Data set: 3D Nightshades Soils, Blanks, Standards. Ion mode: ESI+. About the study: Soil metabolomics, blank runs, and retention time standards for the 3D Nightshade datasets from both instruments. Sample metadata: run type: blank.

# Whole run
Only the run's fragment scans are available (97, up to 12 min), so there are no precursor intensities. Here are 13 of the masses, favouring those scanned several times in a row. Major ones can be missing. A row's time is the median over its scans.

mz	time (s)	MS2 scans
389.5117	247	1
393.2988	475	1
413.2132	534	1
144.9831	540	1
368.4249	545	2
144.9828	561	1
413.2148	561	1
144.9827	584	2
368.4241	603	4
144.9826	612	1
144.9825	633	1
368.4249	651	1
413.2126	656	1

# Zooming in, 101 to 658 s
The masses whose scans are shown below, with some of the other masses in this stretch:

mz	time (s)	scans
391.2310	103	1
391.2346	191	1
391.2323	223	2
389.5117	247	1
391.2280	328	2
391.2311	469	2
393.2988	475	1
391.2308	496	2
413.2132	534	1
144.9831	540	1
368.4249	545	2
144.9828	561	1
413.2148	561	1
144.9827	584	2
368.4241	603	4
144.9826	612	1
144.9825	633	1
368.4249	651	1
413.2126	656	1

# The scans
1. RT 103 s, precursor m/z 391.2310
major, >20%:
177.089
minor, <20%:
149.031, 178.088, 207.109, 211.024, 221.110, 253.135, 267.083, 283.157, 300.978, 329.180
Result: Likely formula C15H30N6O6 ([M+H]+, ion C15H31N6O6+). Confidence 0.81.
Annotated peaks:
m/z 207.109 C6H15N4O4+
m/z 283.157 C9H23N4O6+
m/z 329.180 C14H25N4O5+ loss of CH6N2O

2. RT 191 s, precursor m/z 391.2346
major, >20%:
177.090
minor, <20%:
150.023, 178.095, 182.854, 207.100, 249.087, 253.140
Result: Likely formula C15H30N6O6 ([M+H]+, ion C15H31N6O6+). Confidence 0.86.
Annotated peaks:
m/z 253.140 C9H21N2O6+

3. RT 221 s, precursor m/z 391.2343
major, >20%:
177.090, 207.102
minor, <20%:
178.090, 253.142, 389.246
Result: Likely formula C15H30N6O6 ([M+H]+, ion C15H31N6O6+). Confidence 0.87.

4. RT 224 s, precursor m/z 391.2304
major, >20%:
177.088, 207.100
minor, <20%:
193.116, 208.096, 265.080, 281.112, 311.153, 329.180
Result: [M+H]+ of C15H30N6O6, probably Hexa(methoxymethyl)melamine, COCN(COC)c1nc(N(COC)COC)nc(N(COC)COC)n1. Confidence 0.80.
Annotated peaks:
m/z 208.096 C11H14NO3+
m/z 329.180 C14H25N4O5+ loss of CH6N2O
Chance of each structure for C15H30N6O6 [M+H]+:
Hexa(methoxymethyl)melamine, COCN(COC)c1nc(N(COC)COC)nc(N(COC)COC)n1 (80%)
none of these (20%)

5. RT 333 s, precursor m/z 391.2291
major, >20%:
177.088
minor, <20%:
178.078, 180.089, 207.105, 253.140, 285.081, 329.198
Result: Likely formula C15H30N6O6 ([M+H]+, ion C15H31N6O6+). Confidence 0.84.

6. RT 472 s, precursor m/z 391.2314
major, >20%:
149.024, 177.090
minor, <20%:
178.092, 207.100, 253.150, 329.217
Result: [M+H]+ of C15H30N6O6, probably Hexa(methoxymethyl)melamine, COCN(COC)c1nc(N(COC)COC)nc(N(COC)COC)n1. Confidence 0.87.
Annotated peaks:
m/z 149.024 C8H5O3+
m/z 177.090 C11H13O2+
m/z 253.150 C8H21N4O5+
Chance of each structure for C15H30N6O6 [M+H]+:
Hexa(methoxymethyl)melamine, COCN(COC)c1nc(N(COC)COC)nc(N(COC)COC)n1 (87%)
none of these (13%)

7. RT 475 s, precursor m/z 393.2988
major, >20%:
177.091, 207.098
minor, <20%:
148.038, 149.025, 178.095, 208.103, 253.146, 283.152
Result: Ion formula probably C22H42NaO4+. This ion alone may not settle the call.

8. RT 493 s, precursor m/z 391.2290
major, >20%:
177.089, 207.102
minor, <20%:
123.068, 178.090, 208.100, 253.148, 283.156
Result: Likely formula C15H30N6O6 ([M+H]+, ion C15H31N6O6+). Confidence 0.87.
Annotated peaks:
m/z 253.148 C8H21N4O5+

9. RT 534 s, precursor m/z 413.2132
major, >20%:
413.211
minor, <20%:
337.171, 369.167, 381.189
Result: [M+Na]+ of C15H30N6O6, probably Hexa(methoxymethyl)melamine, COCN(COC)c1nc(N(COC)COC)nc(N(COC)COC)n1. This scan alone may not settle the call. Confidence 0.74.
Annotated peaks:
m/z 381.189 C14H26N6NaO5+ loss of CH4O
m/z 413.211 C15H30N6NaO6+ precursor
Chance of each structure for C15H30N6O6 [M+Na]+:
Hexa(methoxymethyl)melamine, COCN(COC)c1nc(N(COC)COC)nc(N(COC)COC)n1 (74%)
none of these (26%)

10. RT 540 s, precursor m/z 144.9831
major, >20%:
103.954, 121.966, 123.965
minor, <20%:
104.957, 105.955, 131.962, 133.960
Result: Reads as inorganic or metal-containing ion. This scan alone may not settle the call. Confidence 0.73.

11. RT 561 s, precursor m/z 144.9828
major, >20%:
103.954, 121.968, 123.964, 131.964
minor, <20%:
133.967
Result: Reads as inorganic or metal-containing ion. This scan alone may not settle the call. Confidence 0.68.

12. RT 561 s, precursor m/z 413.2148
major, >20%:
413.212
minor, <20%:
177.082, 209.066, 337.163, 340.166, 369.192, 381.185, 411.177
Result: Tentatively Hexa(methoxymethyl)melamine, COCN(COC)c1nc(N(COC)COC)nc(N(COC)COC)n1 (C15H30N6O6, [M+Na]+).

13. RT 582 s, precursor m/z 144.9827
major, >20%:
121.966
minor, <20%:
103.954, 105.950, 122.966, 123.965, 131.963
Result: Reads as inorganic or metal-containing ion. This scan alone may not settle the call. Confidence 0.68.

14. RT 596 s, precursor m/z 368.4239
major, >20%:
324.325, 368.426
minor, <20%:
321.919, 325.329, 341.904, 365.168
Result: Ion formula probably C25H54N+.

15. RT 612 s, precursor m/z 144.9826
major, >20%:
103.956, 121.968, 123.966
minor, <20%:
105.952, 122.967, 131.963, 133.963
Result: Ion formula probably C5H2N2NaS+. This spectrum alone may not be enough to confirm it. Some main peaks are unassigned, so the spectrum may be mixed.

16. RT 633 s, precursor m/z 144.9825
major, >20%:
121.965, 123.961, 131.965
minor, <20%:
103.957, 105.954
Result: Ion formula probably C5H2N2NaS+. This spectrum alone may not be enough to confirm it. Some main peaks are unassigned, so the spectrum may be mixed.

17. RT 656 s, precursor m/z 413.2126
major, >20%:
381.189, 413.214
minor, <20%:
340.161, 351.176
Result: [M+Na]+ of C15H30N6O6, probably Hexa(methoxymethyl)melamine, COCN(COC)c1nc(N(COC)COC)nc(N(COC)COC)n1. This ion alone may not settle the call. Confidence 0.85.
Annotated peaks:
m/z 381.189 C14H26N6NaO5+ loss of CH4O
m/z 413.214 C15H30N6NaO6+ precursor

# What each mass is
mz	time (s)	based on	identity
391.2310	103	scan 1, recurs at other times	probably C15H30N6O6 [M+H]+ (perhaps background, or a peak's tail)
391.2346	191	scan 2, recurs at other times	probably C15H30N6O6 [M+H]+ (perhaps background, or a peak's tail)
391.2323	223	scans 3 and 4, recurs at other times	likely Hexa(methoxymethyl)melamine, C15H30N6O6 [M+H]+, usually a lab contaminant (perhaps background, or a peak's tail)
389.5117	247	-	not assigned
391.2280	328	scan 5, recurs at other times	probably C15H30N6O6 [M+H]+ (perhaps background, or a peak's tail)
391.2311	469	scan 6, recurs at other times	likely Hexa(methoxymethyl)melamine, C15H30N6O6 [M+H]+, usually a lab contaminant (perhaps background, or a peak's tail)
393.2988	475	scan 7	tentatively C22H42NaO4+
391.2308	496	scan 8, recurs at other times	probably C15H30N6O6 [M+H]+ (perhaps background, or a peak's tail)
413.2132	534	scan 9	likely Hexa(methoxymethyl)melamine, C15H30N6O6 [M+Na]+, usually a lab contaminant
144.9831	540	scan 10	probably an inorganic or metal-containing ion
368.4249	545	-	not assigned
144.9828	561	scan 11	probably an inorganic or metal-containing ion
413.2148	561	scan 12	tentatively Hexa(methoxymethyl)melamine, C15H30N6O6 [M+Na]+, usually a lab contaminant
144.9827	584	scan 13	probably an inorganic or metal-containing ion
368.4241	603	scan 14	tentatively C25H54N+
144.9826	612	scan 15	tentatively C5H2N2NaS+ (the spectrum may be mixed)
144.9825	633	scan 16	tentatively C5H2N2NaS+ (the spectrum may be mixed)
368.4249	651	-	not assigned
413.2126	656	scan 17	likely Hexa(methoxymethyl)melamine, C15H30N6O6 [M+Na]+, usually a lab contaminant